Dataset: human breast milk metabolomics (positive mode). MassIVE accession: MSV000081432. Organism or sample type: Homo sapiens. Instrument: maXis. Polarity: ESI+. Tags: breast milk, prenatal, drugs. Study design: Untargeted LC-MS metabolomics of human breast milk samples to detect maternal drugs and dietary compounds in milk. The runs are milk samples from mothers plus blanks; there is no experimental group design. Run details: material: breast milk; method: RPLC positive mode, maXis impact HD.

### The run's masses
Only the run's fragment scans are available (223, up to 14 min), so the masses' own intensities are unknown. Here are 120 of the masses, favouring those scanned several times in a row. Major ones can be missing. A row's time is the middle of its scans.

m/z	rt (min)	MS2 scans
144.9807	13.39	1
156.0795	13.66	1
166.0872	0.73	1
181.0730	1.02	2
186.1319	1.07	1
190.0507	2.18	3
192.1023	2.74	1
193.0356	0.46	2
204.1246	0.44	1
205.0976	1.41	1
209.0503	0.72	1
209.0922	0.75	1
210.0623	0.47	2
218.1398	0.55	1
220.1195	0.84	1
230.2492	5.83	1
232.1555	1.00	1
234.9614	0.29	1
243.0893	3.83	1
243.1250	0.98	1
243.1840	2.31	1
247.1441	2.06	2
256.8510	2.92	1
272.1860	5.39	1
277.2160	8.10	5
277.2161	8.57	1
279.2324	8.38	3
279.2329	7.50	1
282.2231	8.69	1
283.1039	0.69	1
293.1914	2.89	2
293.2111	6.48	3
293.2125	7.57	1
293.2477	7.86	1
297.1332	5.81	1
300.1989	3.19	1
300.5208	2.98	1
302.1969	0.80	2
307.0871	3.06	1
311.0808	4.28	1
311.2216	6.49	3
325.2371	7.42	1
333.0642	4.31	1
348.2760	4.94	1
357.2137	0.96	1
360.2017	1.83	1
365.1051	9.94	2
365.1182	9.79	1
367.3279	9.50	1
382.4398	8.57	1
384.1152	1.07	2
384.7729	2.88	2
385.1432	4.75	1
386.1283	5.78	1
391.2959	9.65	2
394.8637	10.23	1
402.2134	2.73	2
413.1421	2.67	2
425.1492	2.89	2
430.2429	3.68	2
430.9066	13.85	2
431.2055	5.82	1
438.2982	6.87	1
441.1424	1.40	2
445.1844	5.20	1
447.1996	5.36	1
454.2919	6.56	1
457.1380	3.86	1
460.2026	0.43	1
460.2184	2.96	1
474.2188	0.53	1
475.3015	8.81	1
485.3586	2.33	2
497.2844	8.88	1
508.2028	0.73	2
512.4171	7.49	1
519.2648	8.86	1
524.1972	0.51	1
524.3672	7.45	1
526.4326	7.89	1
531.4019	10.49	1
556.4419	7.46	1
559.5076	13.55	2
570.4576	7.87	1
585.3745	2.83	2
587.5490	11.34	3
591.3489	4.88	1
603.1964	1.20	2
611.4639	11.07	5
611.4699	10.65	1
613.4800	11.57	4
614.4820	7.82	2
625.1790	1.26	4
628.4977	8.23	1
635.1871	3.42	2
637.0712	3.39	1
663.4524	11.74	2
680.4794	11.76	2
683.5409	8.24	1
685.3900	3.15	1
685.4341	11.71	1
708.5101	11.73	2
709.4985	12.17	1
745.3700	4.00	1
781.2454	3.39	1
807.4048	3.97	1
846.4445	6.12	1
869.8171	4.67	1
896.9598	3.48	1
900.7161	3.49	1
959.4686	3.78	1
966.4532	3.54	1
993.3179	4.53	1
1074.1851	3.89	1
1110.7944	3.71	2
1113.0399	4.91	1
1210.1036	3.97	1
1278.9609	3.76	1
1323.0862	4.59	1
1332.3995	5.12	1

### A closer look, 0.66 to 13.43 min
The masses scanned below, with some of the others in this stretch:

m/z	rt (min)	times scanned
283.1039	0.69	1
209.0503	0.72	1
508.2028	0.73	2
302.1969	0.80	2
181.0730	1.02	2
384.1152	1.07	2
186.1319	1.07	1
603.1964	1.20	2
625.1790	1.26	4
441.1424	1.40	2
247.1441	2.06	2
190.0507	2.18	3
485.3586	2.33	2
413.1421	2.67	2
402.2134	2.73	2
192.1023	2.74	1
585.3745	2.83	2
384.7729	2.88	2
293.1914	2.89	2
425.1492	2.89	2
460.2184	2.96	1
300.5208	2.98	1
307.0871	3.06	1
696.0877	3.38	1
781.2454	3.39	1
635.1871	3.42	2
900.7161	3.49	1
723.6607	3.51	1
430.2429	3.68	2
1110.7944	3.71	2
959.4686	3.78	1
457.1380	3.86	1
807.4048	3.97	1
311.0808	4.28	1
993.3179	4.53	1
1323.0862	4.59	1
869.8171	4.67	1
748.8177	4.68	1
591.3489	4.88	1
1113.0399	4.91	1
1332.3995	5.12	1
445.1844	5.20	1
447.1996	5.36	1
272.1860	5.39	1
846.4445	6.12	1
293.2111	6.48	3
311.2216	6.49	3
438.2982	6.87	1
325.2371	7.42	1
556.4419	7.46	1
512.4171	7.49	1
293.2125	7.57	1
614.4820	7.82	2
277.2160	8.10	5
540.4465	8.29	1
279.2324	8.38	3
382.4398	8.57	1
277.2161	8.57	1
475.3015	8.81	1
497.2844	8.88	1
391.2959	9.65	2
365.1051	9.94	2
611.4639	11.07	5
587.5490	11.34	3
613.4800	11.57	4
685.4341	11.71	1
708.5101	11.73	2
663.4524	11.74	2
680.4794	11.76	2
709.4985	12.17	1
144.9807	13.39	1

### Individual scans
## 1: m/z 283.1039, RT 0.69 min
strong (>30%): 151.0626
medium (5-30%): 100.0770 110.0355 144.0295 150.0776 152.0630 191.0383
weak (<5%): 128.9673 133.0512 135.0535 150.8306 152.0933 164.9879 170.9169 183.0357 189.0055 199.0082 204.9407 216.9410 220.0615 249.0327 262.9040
Likely formula C11H14N4O5 ([M+H]+, ion C11H15N4O5+).
Possible structures for C11H14N4O5 [M+H]+ (probability):
  1-Methylinosine, Cn1cnc2c(ncn2C2OC(CO)C(O)C2O)c1=O, p=0.15
  Cc1nc2c(ncn2C2OC(CO)C(O)C2O)c(=O)[nH]1, p=0.04
  something else, p=0.81
Assigned peaks:
  151.0626 C6H7N4O+
  150.0776 C5H12NO4+
  144.0295 C5H6NO4+
  110.0355 C4H4N3O+
  100.0770 C5H10NO+

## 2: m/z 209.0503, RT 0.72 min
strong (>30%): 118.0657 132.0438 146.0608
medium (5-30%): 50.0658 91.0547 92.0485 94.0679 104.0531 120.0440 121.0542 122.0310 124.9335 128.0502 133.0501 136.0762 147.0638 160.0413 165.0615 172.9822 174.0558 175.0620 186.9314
Low-mass fragments fit 128.0502 C9H6N+, 118.0657 C8H8N+, 91.0547 C7H7+. Often a marker: 91.0547 (benzyl or tropylium); isomers are possible. No formula scored well. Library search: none.

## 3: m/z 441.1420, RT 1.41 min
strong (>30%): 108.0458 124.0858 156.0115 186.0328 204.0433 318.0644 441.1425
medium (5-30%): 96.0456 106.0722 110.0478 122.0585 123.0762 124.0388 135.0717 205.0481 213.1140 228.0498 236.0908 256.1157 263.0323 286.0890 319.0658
Tentatively Cc1cc(C)nc(NS(=O)(=O)c2ccc(NC3OC(CO)C(O)C(O)C3O)cc2)n1 (C18H24N4O7S, [M+H]+). This scan alone may not settle the call.
Possible structures for C18H24N4O7S [M+H]+ (probability):
  Cc1cc(C)nc(NS(=O)(=O)c2ccc(NC3OC(CO)C(O)C(O)C3O)cc2)n1, p=0.62
  something else, p=0.38
Assigned peaks:
  441.1425 precursor
  156.0115 C6H6NO2S+
  124.0858 C6H10N3+
  124.0388 C6H6NO2+
  123.0762 C3H11N2O3+
  108.0458 C6H6NO+
  96.0456 C5H6NO+

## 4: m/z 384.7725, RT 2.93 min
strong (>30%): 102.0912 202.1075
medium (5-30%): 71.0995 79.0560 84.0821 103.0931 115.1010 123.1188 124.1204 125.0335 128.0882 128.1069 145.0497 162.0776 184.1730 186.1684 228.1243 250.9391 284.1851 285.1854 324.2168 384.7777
Low-mass fragments fit 84.0821 C5H10N+, 79.0560 C6H7+. No formula scored well. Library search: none.

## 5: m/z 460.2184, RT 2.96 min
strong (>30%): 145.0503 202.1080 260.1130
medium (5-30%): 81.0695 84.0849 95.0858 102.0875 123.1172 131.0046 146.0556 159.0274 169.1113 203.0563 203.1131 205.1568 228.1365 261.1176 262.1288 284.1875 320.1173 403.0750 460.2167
Ion formula probably C21H34NO10+.
Possible structures for C21H33NO10 [M+H]+ (probability):
  CC1(C)CC(OC(=O)CCC(=O)O)CC(C)(C)N1CCOC(=O)CCC(=O)OCC(=O)O (in silico), p=0.11
  something else, p=0.89
Assigned peaks:
  460.2167 precursor
  284.1875 C15H26NO4+
  262.1288 C11H20NO6+
  260.1130 C11H18NO6+
  203.0563 C8H11O6+
  202.1080 C9H16NO4+
  145.0503 C6H9O4+
  123.1172 C9H15+
  95.0858 C7H11+
  81.0695 C6H9+

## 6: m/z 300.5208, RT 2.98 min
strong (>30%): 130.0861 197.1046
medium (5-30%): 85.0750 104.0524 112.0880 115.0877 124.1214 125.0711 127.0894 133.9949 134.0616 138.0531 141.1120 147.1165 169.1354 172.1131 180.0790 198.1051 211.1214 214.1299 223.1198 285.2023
Low-mass fragments fit 85.0750 C4H9N2+. No formula scored well. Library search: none.

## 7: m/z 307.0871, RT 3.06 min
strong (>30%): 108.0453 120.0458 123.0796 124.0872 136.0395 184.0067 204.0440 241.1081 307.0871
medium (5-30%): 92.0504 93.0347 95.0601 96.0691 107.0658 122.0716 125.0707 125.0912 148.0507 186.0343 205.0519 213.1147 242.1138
[M+H]+ of C13H14N4O3S, probably Cc1cc(C)nc(NS(=O)(=O)c2ccc(NC=O)cc2)n1. Likely class: Benzene and substituted derivatives.
Possible structures for C13H14N4O3S [M+H]+ (probability):
  Cc1cc(C)nc(NS(=O)(=O)c2ccc(NC=O)cc2)n1, p=0.71
  something else, p=0.29
Assigned peaks:
  307.0871 precursor
  241.1081 C13H13N4O+
  213.1147 C12H13N4+
  204.0440 C6H10N3O3S+
  186.0343 C6H8N3O2S+ (*S(=O)(=O)Nc1nc(C)cc(C)n1)
  184.0067 C7H6NO3S+ (*S(=O)(=O)c1ccc(NC=O)cc1)
  148.0507 C7H6N3O+
  136.0395 C7H6NO2+
  125.0707 C6H9N2O+
  124.0872 C6H10N3+ (*Nc1nc(C)cc(C)n1)
  122.0716 C6H8N3+ (*Nc1nc(C)cc(C)n1)
  120.0458 C7H6NO+ (*c1ccc(NC=O)cc1)
  108.0453 C6H6NO+
  95.0601 C5H7N2+
  93.0347 C6H5O+
  92.0504 C6H6N+

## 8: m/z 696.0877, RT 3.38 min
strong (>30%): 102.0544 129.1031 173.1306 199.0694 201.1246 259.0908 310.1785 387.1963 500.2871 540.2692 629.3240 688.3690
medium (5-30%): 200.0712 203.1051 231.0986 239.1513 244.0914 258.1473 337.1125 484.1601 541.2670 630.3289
Low-mass fragments fit 102.0544 C4H8NO2+. No formula scored well. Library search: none.

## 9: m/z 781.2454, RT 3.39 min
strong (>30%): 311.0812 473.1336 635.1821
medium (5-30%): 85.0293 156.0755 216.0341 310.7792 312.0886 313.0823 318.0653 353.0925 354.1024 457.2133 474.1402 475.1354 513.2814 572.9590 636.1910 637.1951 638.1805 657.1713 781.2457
Losses from the precursor: C6H10O4 to 635.1821. Low-mass fragments fit 85.0293 C4H5O2+. No formula scored well. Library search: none.

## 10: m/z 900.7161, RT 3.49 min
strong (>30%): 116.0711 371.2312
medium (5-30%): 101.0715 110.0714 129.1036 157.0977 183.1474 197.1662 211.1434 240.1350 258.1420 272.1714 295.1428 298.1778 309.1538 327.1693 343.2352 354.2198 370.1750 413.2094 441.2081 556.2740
Low-mass fragments fit 116.0711 C5H10NO2+, 101.0715 C4H9N2O+. No formula scored well. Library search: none.

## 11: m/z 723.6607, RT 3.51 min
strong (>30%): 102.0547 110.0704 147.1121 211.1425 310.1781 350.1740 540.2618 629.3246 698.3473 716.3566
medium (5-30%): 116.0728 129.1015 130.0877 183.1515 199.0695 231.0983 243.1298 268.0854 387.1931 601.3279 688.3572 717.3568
Low-mass fragments fit 147.1121 C6H15N2O2+, 130.0877 C6H12NO2+, 102.0547 C4H8NO2+. No formula scored well. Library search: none.

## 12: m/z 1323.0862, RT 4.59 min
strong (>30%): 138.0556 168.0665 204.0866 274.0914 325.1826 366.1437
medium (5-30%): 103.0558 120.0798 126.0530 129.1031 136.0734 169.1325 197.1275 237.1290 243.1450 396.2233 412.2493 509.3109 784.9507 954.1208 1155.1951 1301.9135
No formula scored well. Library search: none.

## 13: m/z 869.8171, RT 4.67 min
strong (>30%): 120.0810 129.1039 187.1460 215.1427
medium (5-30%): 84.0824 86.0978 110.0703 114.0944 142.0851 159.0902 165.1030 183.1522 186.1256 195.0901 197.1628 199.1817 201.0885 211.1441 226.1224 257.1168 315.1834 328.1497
Low-mass fragments fit 129.1039 C6H13N2O+, 86.0978 C5H12N+, 84.0824 C5H10N+. Often a marker: 86.0978 (leucine or isoleucine immonium), 84.0824 (lysine or pipecolate immonium); isomers are possible. No formula scored well. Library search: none.

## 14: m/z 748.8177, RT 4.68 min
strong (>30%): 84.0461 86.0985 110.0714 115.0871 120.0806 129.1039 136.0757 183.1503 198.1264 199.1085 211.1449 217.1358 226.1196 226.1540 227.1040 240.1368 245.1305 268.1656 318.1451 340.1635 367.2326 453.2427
Low-mass fragments fit 129.1039 C6H13N2O+, 115.0871 C5H11N2O+, 84.0461 C4H6NO+. Often a marker: 84.0461 (glutamate or glutamine fragment); isomers are possible. No formula scored well. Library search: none.

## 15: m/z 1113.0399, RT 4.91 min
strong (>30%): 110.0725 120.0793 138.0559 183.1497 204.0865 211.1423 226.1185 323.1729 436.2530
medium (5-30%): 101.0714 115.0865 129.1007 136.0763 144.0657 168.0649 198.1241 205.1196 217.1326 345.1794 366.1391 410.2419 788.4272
Low-mass fragments fit 115.0865 C5H11N2O+, 101.0714 C4H9N2O+. No formula scored well. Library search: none.

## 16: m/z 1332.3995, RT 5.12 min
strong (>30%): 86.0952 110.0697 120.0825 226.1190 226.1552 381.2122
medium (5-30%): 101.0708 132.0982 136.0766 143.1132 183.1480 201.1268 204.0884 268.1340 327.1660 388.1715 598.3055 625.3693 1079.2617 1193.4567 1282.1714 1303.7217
Low-mass fragments fit 101.0708 C4H9N2O+, 86.0952 C5H12N+. Often a marker: 86.0952 (leucine or isoleucine immonium); isomers are possible. No formula scored well. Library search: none.

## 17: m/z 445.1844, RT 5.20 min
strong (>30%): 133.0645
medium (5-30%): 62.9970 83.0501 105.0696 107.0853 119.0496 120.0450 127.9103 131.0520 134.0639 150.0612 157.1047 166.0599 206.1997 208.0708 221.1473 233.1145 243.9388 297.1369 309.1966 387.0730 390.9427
Ion formula probably C22H30NaO8+.
Assigned peaks:
  297.1369 C15H21O6+
  233.1145 C12H18NaO3+
  133.0645 C9H9O+
  119.0496 C8H7O+
  107.0853 C8H11+
  105.0696 C8H9+
  83.0501 C5H7O+

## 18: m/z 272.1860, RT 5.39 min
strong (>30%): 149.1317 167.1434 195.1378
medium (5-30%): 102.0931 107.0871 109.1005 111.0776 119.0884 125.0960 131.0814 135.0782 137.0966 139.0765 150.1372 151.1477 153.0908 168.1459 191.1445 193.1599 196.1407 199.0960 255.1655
Ranked ion formulas (unconfirmed): C14H26NO4+, score 0.67. Top candidate: [M+H]+ of C14H25NO4. If C14H26NO4+: peaks explained: 199.0960 C10H15O4+, 195.1378 C12H19O2+, 193.1599 C13H21O+, 191.1445 C13H19O+, 167.1434 C11H19O+, 153.0908 C9H13O2+, 151.1477 C11H19+, 149.1317 C11H17+, 139.0765 C8H11O2+, 137.0966 C9H13O+, 125.0960 C8H13O+, 109.1005 C8H13+, 107.0871 C8H11+, 102.0931 C5H12NO+. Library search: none.

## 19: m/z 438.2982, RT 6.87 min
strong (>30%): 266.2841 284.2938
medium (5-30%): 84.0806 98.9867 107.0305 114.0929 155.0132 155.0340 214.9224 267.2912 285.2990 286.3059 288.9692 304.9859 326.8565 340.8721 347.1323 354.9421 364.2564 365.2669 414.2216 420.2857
Tentatively the lipid LPE O-16:1 (C21H44NO6P, [M+H]+).
Assigned peaks:
  420.2857 C21H43NO5P+
  284.2938 C18H38NO+
  266.2841 C18H36N+
  114.0929 C6H12NO+
  84.0806 C5H10N+

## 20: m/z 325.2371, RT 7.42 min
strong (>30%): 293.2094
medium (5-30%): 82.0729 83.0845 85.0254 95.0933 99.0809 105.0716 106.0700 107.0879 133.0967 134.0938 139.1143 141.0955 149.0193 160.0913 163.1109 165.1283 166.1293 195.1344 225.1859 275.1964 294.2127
Likely formula C19H32O4 ([M+H]+, ion C19H33O4+).
Assigned peaks:
  293.2094 C18H29O3+
  225.1859 C14H25O2+
  165.1283 C11H17O+
  163.1109 C11H15O+
  105.0716 C8H9+
  99.0809 C6H11O+
  83.0845 C6H11+

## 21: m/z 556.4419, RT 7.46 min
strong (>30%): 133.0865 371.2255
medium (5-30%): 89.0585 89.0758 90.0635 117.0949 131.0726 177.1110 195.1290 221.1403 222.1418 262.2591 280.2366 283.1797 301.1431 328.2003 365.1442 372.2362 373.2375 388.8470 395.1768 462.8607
Likely formula C28H58O9 ([M+NH4]+, ion C28H62NO9+). Likely class: Organooxygen compounds.
Possible structures for C28H58O9 [M+NH4]+ (probability):
  Octaethylene glycol monododecyl ether, CCCCCCCCCCCCOCCOCCOCCOCCOCCOCCOCCOCCO, p=0.47
  CCCCCCOCCOCCOCCOCCOCCOCCOCCOCCOCCCCCC, p=0.04
  CC(C)CC(C)CC(CC(C)C)OCCOCCOCCOCCOCCOCCOCCOCCO, p=0.03
  something else, p=0.46
Assigned peaks:
  371.2255 C16H35O9+
  328.2003 C13H30NO8+
  221.1403 C10H21O5+
  177.1110 C8H17O4+
  133.0865 C6H13O3+
  89.0585 C4H9O2+

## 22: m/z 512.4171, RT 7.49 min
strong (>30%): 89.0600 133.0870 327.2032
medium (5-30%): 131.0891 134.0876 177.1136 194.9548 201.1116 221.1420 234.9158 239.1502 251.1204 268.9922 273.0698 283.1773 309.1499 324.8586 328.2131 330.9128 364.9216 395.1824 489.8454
Tentatively Dodecylheptaglycol, CCCCCCCCCCCCOCCOCCOCCOCCOCCOCCOCCO or a related isomer (C26H54O8, [M+NH4]+).
Possible structures for C26H54O8 [M+NH4]+ (probability):
  Dodecylheptaglycol, CCCCCCCCCCCCOCCOCCOCCOCCOCCOCCOCCO, p=0.42
  something else, p=0.58
Assigned peaks:
  327.2032 C14H31O8+
  283.1773 C12H27O7+
  239.1502 C10H23O6+
  201.1116 C10H17O4+
  177.1136 C8H17O4+
  133.0870 C6H13O3+
  89.0600 C4H9O2+

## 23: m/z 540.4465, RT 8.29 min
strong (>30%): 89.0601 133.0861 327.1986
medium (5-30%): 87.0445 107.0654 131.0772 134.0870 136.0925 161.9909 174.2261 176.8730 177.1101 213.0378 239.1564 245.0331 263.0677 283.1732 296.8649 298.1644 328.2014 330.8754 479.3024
Ion formula probably C28H62NO8+.

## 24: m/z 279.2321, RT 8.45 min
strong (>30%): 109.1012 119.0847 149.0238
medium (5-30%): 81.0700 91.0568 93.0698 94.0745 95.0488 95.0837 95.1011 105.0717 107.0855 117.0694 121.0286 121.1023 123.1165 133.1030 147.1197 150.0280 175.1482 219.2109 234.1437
Ion formula C18H31O2+; adduct and structure open.

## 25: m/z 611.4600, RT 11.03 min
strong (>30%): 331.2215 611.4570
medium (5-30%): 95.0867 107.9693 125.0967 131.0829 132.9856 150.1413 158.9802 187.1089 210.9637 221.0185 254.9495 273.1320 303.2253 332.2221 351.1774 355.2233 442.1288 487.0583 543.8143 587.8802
Low-mass fragments fit 95.0867 C7H11+. No formula scored well. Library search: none.

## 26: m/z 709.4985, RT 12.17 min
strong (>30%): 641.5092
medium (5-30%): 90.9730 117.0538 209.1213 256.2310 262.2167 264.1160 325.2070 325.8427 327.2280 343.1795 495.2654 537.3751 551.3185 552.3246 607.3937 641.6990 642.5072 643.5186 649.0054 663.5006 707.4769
Low-mass fragments fit 117.0538 C5H9O3+. No formula scored well. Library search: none.

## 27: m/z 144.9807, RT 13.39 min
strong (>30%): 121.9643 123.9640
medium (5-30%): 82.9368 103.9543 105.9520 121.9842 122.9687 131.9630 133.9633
Reads as inorganic or metal-containing ion.

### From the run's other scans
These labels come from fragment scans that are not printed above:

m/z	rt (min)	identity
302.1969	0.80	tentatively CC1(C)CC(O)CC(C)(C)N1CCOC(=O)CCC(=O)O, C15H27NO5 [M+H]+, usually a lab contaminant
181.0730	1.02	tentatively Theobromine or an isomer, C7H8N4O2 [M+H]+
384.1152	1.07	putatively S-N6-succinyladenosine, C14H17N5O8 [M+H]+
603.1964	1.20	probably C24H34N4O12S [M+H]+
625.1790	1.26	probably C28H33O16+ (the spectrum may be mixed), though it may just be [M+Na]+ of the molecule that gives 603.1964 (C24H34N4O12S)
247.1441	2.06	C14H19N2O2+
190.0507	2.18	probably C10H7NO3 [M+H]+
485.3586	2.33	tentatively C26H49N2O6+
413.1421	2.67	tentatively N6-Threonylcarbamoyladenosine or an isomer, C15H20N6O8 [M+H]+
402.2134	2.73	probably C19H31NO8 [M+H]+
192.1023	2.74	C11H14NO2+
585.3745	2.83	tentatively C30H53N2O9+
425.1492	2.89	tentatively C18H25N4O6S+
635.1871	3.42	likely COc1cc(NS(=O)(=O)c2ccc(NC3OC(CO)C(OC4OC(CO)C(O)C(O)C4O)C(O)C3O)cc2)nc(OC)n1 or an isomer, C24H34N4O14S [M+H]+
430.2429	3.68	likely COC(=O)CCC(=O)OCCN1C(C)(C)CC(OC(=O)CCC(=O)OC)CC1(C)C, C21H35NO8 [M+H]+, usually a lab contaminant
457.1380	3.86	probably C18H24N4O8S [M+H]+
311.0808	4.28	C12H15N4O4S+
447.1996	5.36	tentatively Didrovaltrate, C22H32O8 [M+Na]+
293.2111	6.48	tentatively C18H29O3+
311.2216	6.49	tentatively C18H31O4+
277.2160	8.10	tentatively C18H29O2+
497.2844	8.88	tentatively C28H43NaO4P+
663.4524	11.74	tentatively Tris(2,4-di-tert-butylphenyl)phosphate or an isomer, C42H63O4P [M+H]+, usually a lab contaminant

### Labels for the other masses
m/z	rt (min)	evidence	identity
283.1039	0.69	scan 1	probably C11H14N4O5 [M+H]+
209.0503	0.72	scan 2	unlabelled
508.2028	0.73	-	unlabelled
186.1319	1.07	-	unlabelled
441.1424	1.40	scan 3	tentatively Cc1cc(C)nc(NS(=O)(=O)c2ccc(NC3OC(CO)C(O)C(O)C3O)cc2)n1, C18H24N4O7S [M+H]+
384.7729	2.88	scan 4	unlabelled
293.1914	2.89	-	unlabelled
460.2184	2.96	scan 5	tentatively C21H34NO10+
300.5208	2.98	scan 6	unlabelled
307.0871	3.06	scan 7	likely Cc1cc(C)nc(NS(=O)(=O)c2ccc(NC=O)cc2)n1, C13H14N4O3S [M+H]+
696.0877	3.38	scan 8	unlabelled
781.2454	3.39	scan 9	unlabelled
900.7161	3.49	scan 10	unlabelled
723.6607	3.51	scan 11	unlabelled
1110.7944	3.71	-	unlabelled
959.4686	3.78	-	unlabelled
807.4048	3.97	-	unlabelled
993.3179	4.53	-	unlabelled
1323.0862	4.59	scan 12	unlabelled
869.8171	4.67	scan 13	unlabelled
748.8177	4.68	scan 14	unlabelled
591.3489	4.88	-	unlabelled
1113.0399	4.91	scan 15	unlabelled
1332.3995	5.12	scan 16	unlabelled
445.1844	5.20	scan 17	tentatively C22H30NaO8+
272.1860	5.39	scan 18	unlabelled
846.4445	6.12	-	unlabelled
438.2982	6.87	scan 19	tentatively LPE O-16:1, C21H44NO6P [M+H]+
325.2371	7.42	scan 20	probably C19H32O4 [M+H]+
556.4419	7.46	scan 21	probably C28H58O9 [M+NH4]+
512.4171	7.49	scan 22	tentatively Dodecylheptaglycol or an isomer, C26H54O8 [M+NH4]+, usually a lab contaminant
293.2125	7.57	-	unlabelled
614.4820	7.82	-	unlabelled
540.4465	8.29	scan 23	tentatively C28H62NO8+
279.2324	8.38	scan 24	probably C18H31O2+
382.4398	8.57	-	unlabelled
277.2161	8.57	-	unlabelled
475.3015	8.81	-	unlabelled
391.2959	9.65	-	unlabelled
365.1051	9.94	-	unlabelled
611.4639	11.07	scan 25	unlabelled
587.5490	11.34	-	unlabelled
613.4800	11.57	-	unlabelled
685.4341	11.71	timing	probably [M+Na]+ of the molecule that gives 663.4524 (tentatively Tris(2,4-di-tert-butylphenyl)phosphate or an isomer), usually a lab contaminant
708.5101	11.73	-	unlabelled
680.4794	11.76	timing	probably [M+NH4]+ of the molecule that gives 663.4524 (tentatively Tris(2,4-di-tert-butylphenyl)phosphate or an isomer), usually a lab contaminant
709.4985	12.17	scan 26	unlabelled
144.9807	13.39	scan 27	probably an inorganic or metal-containing ion

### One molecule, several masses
- At 11.74 min, 3 masses probably come from one molecule, tentatively Tris(2,4-di-tert-butylphenyl)phosphate or an isomer (C42H63O4P), usually a lab contaminant: 663.4524 [M+H]+, 685.4341 [M+Na]+ and 680.4794 [M+NH4]+.